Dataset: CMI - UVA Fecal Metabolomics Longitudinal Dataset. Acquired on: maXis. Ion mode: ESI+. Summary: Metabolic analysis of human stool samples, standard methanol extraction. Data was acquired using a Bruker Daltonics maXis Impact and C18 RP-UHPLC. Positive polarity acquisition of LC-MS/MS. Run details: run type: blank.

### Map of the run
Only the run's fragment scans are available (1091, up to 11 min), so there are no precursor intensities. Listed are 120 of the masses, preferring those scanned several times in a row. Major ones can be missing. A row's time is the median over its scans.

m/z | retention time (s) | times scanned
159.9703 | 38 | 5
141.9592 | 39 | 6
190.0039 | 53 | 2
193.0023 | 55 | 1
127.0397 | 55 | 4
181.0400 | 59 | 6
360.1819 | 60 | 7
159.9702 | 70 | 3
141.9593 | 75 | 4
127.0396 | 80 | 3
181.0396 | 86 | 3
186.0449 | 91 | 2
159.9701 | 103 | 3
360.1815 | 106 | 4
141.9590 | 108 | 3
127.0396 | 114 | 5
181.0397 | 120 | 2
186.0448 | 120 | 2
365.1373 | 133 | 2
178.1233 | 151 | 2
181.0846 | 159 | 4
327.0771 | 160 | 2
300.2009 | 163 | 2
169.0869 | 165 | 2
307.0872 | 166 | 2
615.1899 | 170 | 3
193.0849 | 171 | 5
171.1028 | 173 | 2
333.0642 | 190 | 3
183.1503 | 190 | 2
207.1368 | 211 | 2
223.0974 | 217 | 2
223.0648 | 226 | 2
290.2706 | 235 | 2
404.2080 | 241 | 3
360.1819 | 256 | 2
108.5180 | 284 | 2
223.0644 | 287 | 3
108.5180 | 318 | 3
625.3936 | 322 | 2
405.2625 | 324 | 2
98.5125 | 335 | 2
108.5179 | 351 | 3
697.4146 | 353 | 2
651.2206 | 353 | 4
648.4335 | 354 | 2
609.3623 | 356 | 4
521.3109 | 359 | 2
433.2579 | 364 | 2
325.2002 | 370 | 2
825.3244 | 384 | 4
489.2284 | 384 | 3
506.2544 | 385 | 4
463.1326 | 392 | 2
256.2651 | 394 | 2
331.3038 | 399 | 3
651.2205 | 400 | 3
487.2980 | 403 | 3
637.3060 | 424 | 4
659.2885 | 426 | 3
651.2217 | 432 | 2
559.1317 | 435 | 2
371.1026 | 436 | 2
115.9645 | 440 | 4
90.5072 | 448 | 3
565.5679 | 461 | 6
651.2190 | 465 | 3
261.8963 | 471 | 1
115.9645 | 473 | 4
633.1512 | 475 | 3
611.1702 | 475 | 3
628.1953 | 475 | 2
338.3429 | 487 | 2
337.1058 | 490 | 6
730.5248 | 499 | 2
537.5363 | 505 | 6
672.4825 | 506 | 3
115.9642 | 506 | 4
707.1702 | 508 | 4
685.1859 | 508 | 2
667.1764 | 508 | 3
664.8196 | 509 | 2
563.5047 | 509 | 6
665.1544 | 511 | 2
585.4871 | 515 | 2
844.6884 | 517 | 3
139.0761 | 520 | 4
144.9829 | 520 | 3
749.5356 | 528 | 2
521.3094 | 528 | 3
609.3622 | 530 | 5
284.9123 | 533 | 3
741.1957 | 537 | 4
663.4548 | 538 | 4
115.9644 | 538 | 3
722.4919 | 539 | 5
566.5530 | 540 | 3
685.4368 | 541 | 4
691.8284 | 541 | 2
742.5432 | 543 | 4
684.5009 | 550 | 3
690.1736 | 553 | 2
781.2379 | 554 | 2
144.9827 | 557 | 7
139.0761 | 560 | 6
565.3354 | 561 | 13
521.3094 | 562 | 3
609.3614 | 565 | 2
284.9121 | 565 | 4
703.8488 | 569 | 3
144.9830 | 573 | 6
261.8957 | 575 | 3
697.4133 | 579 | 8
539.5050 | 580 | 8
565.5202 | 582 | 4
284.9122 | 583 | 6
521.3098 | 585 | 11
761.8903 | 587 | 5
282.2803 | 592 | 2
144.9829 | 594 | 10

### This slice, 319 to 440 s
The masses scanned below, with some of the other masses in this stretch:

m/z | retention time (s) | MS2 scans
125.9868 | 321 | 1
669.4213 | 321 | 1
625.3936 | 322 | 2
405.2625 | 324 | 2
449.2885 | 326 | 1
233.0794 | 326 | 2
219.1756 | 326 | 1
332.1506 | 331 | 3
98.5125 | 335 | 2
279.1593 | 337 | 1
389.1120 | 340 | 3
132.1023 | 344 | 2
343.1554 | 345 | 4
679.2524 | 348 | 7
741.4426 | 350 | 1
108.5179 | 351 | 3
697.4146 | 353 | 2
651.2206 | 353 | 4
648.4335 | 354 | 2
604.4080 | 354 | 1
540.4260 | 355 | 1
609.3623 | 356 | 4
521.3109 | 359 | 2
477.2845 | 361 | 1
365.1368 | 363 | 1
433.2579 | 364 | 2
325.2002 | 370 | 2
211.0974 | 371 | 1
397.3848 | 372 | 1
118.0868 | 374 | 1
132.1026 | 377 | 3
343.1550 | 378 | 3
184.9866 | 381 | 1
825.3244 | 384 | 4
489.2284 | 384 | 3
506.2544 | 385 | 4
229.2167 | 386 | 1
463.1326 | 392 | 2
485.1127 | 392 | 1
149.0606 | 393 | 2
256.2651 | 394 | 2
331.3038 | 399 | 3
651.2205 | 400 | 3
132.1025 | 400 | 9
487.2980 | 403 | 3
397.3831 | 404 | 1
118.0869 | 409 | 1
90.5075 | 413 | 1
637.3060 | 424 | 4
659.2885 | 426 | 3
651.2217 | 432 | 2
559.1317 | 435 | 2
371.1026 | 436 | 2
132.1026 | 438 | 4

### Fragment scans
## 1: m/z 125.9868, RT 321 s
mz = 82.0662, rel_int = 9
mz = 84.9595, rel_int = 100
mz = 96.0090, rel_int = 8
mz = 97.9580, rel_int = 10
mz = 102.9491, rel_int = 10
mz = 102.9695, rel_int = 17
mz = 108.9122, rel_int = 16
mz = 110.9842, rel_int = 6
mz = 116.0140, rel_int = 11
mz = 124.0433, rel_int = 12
Likely inorganic or metal-containing ion. A better scan would help confirm this. (p = 0.62)

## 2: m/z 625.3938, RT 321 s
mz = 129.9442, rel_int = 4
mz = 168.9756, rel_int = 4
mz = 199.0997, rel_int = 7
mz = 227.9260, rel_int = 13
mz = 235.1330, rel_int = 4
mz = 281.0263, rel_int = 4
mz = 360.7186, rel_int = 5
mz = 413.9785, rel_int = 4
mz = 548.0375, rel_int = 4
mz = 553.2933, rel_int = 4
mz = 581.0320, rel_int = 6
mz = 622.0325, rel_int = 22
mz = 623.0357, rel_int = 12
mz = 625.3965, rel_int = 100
Ion formula probably C34H57O10+. This spectrum alone may not be enough to confirm it.

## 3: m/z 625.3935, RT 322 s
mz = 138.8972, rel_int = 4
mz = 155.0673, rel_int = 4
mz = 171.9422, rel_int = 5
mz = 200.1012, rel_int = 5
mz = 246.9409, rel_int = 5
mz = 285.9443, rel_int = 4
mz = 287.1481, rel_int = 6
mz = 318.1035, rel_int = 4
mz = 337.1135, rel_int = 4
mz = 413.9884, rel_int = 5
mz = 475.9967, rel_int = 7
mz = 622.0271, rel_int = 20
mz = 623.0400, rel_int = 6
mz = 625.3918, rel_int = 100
Ion formula probably C34H57O10+. This spectrum alone may not be enough to confirm it.

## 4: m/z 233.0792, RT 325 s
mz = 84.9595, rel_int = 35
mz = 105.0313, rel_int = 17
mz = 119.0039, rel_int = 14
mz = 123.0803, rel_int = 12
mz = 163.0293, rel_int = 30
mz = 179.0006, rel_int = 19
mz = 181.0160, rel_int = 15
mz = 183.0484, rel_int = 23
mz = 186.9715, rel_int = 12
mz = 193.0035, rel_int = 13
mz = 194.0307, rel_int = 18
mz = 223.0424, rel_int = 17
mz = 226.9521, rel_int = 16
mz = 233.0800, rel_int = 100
Ion formula probably C11H14NaO4+. A better scan would help confirm this. Much of the strong signal is not assigned to this ion.

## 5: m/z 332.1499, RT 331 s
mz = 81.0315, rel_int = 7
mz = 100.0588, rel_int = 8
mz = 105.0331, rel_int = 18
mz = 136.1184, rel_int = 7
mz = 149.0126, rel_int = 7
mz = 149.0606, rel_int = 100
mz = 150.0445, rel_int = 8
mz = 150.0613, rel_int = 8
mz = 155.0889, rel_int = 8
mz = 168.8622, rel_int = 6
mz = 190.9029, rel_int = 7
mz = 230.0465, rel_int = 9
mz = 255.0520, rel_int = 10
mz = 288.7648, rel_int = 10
Ion formula probably C18H22NO5+. (p = 0.78).
Peak assignments:
  105.0331: C7H5O+
  149.0606: C9H9O2+

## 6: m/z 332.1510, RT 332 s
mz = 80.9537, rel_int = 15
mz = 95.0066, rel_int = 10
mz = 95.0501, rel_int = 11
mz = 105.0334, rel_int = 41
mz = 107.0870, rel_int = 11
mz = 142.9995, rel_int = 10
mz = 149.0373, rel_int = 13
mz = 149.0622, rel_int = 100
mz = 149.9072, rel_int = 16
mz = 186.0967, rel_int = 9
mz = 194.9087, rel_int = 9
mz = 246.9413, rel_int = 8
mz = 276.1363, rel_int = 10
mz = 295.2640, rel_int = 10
Ion formula C18H22NO5+; adduct and structure open. A better scan would help confirm this. Much of the strong signal is not assigned to this ion.

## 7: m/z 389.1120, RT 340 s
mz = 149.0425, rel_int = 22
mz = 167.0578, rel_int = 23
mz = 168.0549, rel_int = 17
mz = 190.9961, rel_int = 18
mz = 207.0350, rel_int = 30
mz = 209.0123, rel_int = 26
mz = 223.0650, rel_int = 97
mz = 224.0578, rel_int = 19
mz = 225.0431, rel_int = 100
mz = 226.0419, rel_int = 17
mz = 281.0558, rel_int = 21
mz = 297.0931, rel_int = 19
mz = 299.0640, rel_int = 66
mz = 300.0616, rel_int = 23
Likely siloxane background ion. (p = 0.66)

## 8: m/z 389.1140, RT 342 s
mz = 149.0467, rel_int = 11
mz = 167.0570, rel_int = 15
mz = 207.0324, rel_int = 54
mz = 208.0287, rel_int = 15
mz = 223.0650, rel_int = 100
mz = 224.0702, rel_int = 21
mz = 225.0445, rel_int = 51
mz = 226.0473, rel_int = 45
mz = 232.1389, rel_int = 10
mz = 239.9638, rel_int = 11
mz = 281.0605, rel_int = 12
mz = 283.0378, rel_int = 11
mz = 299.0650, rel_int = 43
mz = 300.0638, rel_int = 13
Likely siloxane background ion. (p = 0.69)

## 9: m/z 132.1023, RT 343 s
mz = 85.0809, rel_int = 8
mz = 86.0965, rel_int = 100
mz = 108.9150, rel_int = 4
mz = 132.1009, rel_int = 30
C6H14NO2+; most likely C6H13NO2 as [M+H]+. No structure assigned. (p = 0.94). Likely class: Carboxylic acids and derivatives.
Peak assignments:
  86.0965: C5H12N+ loss of CH2O2
  132.1009: precursor
Possible structures for C6H13NO2 [M+H]+ (probability):
  Isoleucine, CCC(C)C(N)C(=O)O (26%)
  Leucine, CC(C)CC(N)C(=O)O (5%)
  not listed (69%)

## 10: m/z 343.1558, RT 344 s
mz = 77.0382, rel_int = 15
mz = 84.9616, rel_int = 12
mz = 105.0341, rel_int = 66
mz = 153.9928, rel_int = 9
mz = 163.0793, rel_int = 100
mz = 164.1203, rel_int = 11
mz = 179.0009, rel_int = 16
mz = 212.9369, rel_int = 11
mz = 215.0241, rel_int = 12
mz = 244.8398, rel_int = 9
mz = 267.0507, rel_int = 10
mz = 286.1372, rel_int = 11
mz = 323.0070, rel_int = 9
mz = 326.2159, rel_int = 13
Ion formula probably C20H23O5+. Much of the strong signal is not assigned to this ion.

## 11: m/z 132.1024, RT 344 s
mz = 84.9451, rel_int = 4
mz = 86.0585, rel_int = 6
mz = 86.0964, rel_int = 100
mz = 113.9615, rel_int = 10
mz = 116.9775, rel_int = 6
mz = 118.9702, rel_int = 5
C6H14NO2+; most likely C6H13NO2 as [M+H]+. No structure assigned. (p = 0.98). Likely class: Carboxylic acids and derivatives.
Peak assignments:
  86.0964: C5H12N+ loss of CH2O2
Possible structures for C6H13NO2 [M+H]+ (probability):
  Leucine, CC(C)CC(N)C(=O)O (30%)
  Isoleucine, CCC(C)C(N)C(=O)O (6%)
  not listed (64%)

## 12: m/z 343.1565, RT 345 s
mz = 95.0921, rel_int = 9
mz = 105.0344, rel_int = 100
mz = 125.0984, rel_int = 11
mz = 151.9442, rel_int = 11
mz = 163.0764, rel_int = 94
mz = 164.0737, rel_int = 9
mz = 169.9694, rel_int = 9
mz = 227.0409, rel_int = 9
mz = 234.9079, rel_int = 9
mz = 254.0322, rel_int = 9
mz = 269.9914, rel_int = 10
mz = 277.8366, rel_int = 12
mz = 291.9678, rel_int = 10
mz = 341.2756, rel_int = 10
Tentatively Di(propylene glycol) dibenzoate, CC(COCC(C)OC(=O)c1ccccc1)OC(=O)c1ccccc1 or a related isomer (C20H22O5, [M+H]+). (p = 0.57).
Peak assignments:
  105.0344: C7H5O+
  163.0764: C10H11O2+
Possible structures for C20H22O5 [M+H]+ (probability):
  Di(propylene glycol) dibenzoate, CC(COCC(C)OC(=O)c1ccccc1)OC(=O)c1ccccc1 (43%)
  2-(2-benzoyloxypropoxy)propyl benzoate, CC(COC(=O)c1ccccc1)OCC(C)OC(=O)c1ccccc1 (8%)
  3-(3-benzoyloxypropoxy)propyl benzoate, O=C(OCCCOCCCOC(=O)c1ccccc1)c1ccccc1 (3%)
  not listed (46%)

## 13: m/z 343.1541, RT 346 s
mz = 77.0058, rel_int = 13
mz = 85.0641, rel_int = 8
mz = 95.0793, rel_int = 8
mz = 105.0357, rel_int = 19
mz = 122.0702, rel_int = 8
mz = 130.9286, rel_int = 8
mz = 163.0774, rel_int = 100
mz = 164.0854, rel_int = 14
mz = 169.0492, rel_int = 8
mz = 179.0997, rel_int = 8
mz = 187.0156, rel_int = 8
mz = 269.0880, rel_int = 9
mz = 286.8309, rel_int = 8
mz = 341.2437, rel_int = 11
Ion formula probably C20H23O5+. Much of the strong signal is not assigned to this ion.

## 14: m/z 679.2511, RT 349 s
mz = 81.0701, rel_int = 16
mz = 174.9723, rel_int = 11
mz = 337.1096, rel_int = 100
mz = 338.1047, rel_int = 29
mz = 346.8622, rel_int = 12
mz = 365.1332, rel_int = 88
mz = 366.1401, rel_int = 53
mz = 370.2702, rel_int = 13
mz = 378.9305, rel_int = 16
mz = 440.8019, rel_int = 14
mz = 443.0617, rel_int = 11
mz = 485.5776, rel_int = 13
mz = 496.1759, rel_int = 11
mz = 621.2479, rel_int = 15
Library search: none. Formula: undetermined. Small ions: 81.0701 C6H9+.

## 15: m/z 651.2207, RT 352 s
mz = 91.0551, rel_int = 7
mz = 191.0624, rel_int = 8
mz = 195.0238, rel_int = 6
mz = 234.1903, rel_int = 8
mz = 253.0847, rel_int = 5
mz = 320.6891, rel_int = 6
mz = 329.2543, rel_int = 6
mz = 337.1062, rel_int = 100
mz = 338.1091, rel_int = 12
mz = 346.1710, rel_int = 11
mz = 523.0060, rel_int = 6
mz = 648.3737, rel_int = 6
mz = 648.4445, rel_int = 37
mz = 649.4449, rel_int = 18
Ion formula probably C36H36NaO10+. (p = 0.59).
Peak assignments:
  91.0551: C7H7+

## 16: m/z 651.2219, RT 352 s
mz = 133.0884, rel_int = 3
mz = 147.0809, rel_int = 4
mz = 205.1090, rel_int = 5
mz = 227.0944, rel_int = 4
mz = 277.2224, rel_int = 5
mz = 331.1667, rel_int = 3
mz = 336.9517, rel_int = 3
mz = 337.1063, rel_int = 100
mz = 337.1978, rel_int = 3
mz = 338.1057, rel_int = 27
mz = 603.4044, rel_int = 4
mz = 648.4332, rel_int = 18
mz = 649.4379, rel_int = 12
Ion formula probably C36H36NaO10+. A better scan would help confirm this. (p = 0.79)

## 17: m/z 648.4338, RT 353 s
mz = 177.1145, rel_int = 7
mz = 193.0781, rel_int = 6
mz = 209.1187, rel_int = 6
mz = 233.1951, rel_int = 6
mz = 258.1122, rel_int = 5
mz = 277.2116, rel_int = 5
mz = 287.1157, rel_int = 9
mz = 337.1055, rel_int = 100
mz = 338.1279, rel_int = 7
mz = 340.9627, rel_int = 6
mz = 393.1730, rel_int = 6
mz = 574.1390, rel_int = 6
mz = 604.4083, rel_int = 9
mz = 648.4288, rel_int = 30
Ion formula probably C33H62NO11+. This spectrum alone may not be enough to confirm it.

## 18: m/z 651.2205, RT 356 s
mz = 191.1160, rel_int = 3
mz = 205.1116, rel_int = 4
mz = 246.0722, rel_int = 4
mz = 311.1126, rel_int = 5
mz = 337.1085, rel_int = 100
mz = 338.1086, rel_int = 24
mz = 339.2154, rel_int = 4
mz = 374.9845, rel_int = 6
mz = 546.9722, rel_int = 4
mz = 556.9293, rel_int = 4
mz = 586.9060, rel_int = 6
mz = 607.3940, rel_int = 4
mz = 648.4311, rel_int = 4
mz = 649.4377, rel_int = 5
Ion formula probably C36H36NaO10+. A better scan would help confirm this. (p = 0.80).
Peak assignments:
  311.1126: C15H19O7+

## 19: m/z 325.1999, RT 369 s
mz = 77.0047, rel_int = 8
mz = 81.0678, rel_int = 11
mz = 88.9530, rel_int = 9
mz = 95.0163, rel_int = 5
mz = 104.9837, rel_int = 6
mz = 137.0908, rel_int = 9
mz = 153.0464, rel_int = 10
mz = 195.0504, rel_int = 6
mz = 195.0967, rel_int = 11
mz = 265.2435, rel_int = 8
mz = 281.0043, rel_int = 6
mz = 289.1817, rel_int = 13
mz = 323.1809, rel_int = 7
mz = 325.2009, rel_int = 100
Ion formula C16H30NaO5+; adduct and structure open. Another ion of the same compound would help confirm this.

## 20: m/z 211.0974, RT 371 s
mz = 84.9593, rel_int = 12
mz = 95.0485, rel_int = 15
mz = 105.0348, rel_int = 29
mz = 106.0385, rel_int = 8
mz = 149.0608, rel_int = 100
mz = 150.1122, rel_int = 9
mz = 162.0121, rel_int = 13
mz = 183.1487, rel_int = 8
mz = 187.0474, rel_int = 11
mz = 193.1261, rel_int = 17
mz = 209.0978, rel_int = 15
Ion formula probably C11H15O4+. This spectrum alone may not be enough to confirm it.

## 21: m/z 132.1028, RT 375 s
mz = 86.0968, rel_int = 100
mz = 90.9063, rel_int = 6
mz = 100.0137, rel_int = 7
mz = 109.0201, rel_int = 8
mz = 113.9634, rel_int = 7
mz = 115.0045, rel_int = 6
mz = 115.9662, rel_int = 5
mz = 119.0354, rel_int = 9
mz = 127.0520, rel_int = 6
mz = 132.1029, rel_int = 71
C6H14NO2+; most likely C6H13NO2 as [M+H]+. No structure assigned. A better scan would help confirm this. (p = 0.72).
Peak assignments:
  86.0968: C5H12N+ loss of CH2O2
  132.1029: precursor
Possible structures for C6H13NO2 [M+H]+ (probability):
  Leucine, CC(C)CC(N)C(=O)O (43%)
  Isoleucine, CCC(C)C(N)C(=O)O (5%)
  not listed (52%)

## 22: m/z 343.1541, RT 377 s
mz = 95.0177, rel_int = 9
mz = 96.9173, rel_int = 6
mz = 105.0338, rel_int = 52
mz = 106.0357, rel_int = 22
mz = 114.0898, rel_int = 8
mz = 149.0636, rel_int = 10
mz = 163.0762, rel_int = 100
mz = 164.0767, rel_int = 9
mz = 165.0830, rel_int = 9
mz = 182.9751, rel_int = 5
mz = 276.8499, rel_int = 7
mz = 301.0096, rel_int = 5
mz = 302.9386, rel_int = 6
Tentatively Di(propylene glycol) dibenzoate, CC(COCC(C)OC(=O)c1ccccc1)OC(=O)c1ccccc1 or a related isomer (C20H22O5, [M+H]+). A better scan would help confirm this. (p = 0.69).
Peak assignments:
  105.0338: C7H5O+
  163.0762: C10H11O2+
Possible structures for C20H22O5 [M+H]+ (probability):
  Di(propylene glycol) dibenzoate, CC(COCC(C)OC(=O)c1ccccc1)OC(=O)c1ccccc1 (36%)
  2-(2-benzoyloxypropoxy)propyl benzoate, CC(COC(=O)c1ccccc1)OCC(C)OC(=O)c1ccccc1 (21%)
  3-(3-benzoyloxypropoxy)propyl benzoate, O=C(OCCCOCCCOC(=O)c1ccccc1)c1ccccc1 (10%)
  not listed (33%)

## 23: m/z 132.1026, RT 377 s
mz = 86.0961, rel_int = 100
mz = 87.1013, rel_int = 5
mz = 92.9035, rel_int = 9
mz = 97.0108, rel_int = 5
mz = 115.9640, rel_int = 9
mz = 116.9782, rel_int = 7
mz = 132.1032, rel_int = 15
C6H14NO2+; most likely C6H13NO2 as [M+H]+. No structure assigned. A better scan would help confirm this. (p = 0.92).
Peak assignments:
  86.0961: C5H12N+ loss of CH2O2
  132.1032: precursor
Possible structures for C6H13NO2 [M+H]+ (probability):
  Leucine, CC(C)CC(N)C(=O)O (47%)
  Isoleucine, CCC(C)C(N)C(=O)O (6%)
  not listed (47%)

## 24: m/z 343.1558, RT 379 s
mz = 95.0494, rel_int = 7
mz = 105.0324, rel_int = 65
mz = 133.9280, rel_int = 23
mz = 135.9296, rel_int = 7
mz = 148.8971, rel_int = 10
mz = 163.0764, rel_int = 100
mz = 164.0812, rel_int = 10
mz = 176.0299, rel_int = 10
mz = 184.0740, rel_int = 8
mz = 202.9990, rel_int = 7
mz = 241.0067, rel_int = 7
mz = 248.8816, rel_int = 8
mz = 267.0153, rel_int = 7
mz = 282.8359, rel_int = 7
[M+H]+ of C20H22O5; best candidate, uncertain: Di(propylene glycol) dibenzoate, CC(COCC(C)OC(=O)c1ccccc1)OC(=O)c1ccccc1. A better scan would help confirm this. (p = 0.52).
Peak assignments:
  95.0494: C6H7O+
  105.0324: C7H5O+
  163.0764: C10H11O2+
Possible structures for C20H22O5 [M+H]+ (probability):
  Di(propylene glycol) dibenzoate, CC(COCC(C)OC(=O)c1ccccc1)OC(=O)c1ccccc1 (52%)
  3-(2-benzoyloxypropoxy)propyl benzoate, CC(COCCCOC(=O)c1ccccc1)OC(=O)c1ccccc1 (11%)
  2-(2-benzoyloxypropoxy)propyl benzoate, CC(COC(=O)c1ccccc1)OCC(C)OC(=O)c1ccccc1 (9%)
  3-(3-benzoyloxypropoxy)propyl benzoate, O=C(OCCCOCCCOC(=O)c1ccccc1)c1ccccc1 (7%)
  not listed (21%)

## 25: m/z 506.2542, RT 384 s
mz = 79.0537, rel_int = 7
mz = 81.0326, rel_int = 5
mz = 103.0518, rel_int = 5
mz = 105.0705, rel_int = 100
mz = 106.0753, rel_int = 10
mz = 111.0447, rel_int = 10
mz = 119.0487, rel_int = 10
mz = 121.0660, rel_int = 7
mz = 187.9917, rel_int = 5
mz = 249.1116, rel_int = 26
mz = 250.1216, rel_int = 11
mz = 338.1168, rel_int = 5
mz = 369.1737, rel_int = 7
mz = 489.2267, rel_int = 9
Tentatively Cc1ccc(C2OCC(C3OC(c4ccc(C)cc4)OC4COC(c5ccc(C)cc5)OC43)O2)cc1 or a related isomer (C30H32O6, [M+NH4]+). (p = 0.50).
Peak assignments:
  79.0537: C6H7+
  81.0326: C5H5O+
  105.0705: C8H9+
  111.0447: C6H7O2+
  119.0487: C8H7O+
  249.1116: C14H17O4+
  250.1216: C17H16NO+
  489.2267: C30H33O6+ loss of NH3
Possible structures for C30H32O6 [M+NH4]+ (probability):
  Cc1ccc(C2OCC(C3OC(c4ccc(C)cc4)OC4COC(c5ccc(C)cc5)OC43)O2)cc1 (18%)
  not listed (82%)

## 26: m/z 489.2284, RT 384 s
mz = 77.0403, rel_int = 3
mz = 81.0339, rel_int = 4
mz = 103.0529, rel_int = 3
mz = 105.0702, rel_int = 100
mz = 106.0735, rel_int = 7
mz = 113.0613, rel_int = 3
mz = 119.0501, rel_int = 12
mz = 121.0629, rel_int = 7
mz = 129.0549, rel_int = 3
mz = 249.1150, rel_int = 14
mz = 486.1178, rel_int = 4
Elutes with scan 25, and the two masses fit one molecule, C30H32O6, as [M+NH4]+ there and [M+H]+ here. That would make the ion C30H33O6+.
Peak assignments:
  105.0702: C8H9+
  119.0501: C8H7O+

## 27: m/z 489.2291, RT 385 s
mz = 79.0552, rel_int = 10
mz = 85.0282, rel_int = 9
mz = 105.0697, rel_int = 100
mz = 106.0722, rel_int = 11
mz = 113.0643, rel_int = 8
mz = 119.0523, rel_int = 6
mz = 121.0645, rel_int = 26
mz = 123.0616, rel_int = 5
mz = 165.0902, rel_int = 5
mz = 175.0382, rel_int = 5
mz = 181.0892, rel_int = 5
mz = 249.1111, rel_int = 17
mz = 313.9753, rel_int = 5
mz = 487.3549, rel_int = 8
Elutes with scan 25, and the two masses fit one molecule, C30H32O6, as [M+NH4]+ there and [M+H]+ here. The ion is then C30H33O6+.
Peak assignments:
  79.0552: C6H7+
  85.0282: C4H5O2+
  105.0697: C8H9+
  121.0645: C8H9O+
  165.0902: C10H13O2+
  175.0382: C10H7O3+
  249.1111: C14H17O4+

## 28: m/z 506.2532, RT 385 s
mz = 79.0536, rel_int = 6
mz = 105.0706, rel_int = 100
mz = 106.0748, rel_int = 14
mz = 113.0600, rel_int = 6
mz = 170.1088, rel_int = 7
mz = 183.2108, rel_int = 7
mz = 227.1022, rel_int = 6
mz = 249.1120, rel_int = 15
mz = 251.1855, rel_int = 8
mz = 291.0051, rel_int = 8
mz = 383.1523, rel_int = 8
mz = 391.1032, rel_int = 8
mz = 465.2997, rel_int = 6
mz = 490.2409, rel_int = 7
C30H36NO6+; most likely C30H32O6 as [M+NH4]+. No structure assigned. A better scan would help confirm this. (p = 0.76).
Peak assignments:
  79.0536: C6H7+
  105.0706: C8H9+
  113.0600: C6H9O2+
  183.2108: C13H27+
  249.1120: C14H17O4+
  251.1855: C12H27O5+
Possible structures for C30H32O6 [M+NH4]+ (probability):
  Cc1ccc(C2OCC(C3OC(c4ccc(C)cc4)OC4COC(c5ccc(C)cc5)OC43)O2)cc1 (14%)
  not listed (86%)

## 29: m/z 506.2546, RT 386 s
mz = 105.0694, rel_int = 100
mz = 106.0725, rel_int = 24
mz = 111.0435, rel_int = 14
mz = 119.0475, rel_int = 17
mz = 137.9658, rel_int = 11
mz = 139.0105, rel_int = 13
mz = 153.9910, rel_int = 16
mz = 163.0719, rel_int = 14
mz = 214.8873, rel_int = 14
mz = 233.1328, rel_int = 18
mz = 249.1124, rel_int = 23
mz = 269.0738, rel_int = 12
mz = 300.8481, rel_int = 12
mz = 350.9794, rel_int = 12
Ion formula probably C30H36NO6+. A better scan would help confirm this. Much of the strong signal is not assigned to this ion.

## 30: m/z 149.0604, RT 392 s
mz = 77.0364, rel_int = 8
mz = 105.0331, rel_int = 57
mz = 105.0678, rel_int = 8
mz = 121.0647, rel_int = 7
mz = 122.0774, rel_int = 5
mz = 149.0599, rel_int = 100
C9H9O2+; most likely C9H8O2 as [M+H]+. No structure assigned. (p = 0.97).
Peak assignments:
  105.0331: C7H5O+ loss of C2H4O
  121.0647: C8H9O+ loss of CO
  149.0599: precursor
Possible structures for C9H8O2 [M+H]+ (probability):
  Cinnamic acid, O=C(O)C=Cc1ccccc1 (32%)
  Sistopyrone, C=C=CCc1ccoc(=O)c1 (6%)
  not listed (62%)

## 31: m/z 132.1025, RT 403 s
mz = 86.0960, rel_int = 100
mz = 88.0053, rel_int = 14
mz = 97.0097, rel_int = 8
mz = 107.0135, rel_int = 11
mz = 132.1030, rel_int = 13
C6H14NO2+; most likely C6H13NO2 as [M+H]+. No structure assigned. (p = 0.93). Likely class: Carboxylic acids and derivatives.
Peak assignments:
  86.0960: C5H12N+ loss of CH2O2
  132.1030: precursor
Possible structures for C6H13NO2 [M+H]+ (probability):
  Leucine, CC(C)CC(N)C(=O)O (26%)
  not listed (74%)

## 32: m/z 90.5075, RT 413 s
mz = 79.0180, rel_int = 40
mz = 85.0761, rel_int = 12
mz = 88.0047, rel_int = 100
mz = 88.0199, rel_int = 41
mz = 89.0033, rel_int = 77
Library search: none. Formula: undetermined.

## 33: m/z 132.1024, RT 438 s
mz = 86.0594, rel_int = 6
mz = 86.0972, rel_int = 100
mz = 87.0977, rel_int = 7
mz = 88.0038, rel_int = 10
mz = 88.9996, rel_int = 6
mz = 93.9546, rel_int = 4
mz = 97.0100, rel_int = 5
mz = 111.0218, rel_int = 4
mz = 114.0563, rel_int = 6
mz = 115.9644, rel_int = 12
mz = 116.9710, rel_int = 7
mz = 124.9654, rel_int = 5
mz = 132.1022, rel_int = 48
C6H14NO2+; most likely C6H13NO2 as [M+H]+. No structure assigned. (p = 0.96). Likely class: Carboxylic acids and derivatives.
Peak assignments:
  86.0594: C4H8NO+ loss of C2H6O
  86.0972: C5H12N+ loss of CH2O2
  132.1022: precursor
Possible structures for C6H13NO2 [M+H]+ (probability):
  Leucine, CC(C)CC(N)C(=O)O (13%)
  Isoleucine, CCC(C)C(N)C(=O)O (6%)
  Norleucine, CCCCC(N)C(=O)O (4%)
  not listed (77%)

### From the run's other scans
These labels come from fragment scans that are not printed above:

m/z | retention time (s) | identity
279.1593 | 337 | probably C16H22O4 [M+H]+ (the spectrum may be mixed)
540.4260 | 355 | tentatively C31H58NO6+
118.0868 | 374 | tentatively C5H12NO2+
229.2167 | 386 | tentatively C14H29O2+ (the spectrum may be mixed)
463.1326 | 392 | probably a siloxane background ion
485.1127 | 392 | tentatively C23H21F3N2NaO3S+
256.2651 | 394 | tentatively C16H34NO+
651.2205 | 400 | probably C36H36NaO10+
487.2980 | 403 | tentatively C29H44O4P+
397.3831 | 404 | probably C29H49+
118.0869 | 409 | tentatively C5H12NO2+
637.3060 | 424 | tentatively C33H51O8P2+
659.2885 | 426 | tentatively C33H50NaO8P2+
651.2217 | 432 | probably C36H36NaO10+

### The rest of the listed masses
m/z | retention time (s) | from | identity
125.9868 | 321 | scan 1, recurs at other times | probably an inorganic or metal-containing ion (perhaps background, or a peak's tail)
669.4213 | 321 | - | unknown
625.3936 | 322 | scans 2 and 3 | tentatively C34H57O10+
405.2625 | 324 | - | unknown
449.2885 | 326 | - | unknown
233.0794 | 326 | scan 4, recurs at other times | tentatively C11H14NaO4+ (the spectrum may be mixed) (perhaps background, or a peak's tail)
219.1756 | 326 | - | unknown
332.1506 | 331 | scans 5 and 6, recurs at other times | tentatively C18H22NO5+ (perhaps background, or a peak's tail)
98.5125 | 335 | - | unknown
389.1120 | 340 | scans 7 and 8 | probably a siloxane background ion
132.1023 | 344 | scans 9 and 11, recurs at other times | probably C6H13NO2 [M+H]+ (perhaps background, or a peak's tail)
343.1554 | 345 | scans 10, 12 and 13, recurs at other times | tentatively Di(propylene glycol) dibenzoate or an isomer, C20H22O5 [M+H]+, usually a lab contaminant (perhaps background, or a peak's tail)
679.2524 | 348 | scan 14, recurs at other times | unknown (perhaps background, or a peak's tail)
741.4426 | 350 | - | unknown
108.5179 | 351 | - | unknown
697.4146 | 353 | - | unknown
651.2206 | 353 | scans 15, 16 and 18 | tentatively C36H36NaO10+
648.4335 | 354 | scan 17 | tentatively C33H62NO11+
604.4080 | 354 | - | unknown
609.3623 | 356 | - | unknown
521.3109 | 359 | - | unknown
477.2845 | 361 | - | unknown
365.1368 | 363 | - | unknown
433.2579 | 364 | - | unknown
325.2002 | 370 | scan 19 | probably C16H30NaO5+
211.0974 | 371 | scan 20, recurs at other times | tentatively C11H15O4+ (perhaps background, or a peak's tail)
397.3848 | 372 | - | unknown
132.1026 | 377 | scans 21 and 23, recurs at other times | probably C6H13NO2 [M+H]+ (perhaps background, or a peak's tail)
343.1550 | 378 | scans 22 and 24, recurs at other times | tentatively Di(propylene glycol) dibenzoate or an isomer, C20H22O5 [M+H]+, usually a lab contaminant (perhaps background, or a peak's tail)
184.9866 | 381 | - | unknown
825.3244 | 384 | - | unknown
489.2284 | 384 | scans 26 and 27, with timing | probably [M+H]+ of the molecule that gives 506.2544 (C30H32O6), usually a lab contaminant
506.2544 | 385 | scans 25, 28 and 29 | tentatively Cc1ccc(C2OCC(C3OC(c4ccc(C)cc4)OC4COC(c5ccc(C)cc5)OC43)O2)cc1 or an isomer, C30H32O6 [M+NH4]+, usually a lab contaminant
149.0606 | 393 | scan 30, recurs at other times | probably C9H8O2 [M+H]+ (perhaps background, or a peak's tail)
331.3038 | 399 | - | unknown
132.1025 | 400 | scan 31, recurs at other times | probably C6H13NO2 [M+H]+ (perhaps background, or a peak's tail)
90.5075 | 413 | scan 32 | unknown
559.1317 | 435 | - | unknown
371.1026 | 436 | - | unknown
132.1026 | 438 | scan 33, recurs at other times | probably C6H13NO2 [M+H]+ (perhaps background, or a peak's tail)

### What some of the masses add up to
- At 385 s, 2 masses probably come from one molecule, tentatively Cc1ccc(C2OCC(C3OC(c4ccc(C)cc4)OC4COC(c5ccc(C)cc5)OC43)O2)cc1 or an isomer (C30H32O6), usually a lab contaminant: 506.2544 [M+NH4]+ and 489.2284 [M+H]+.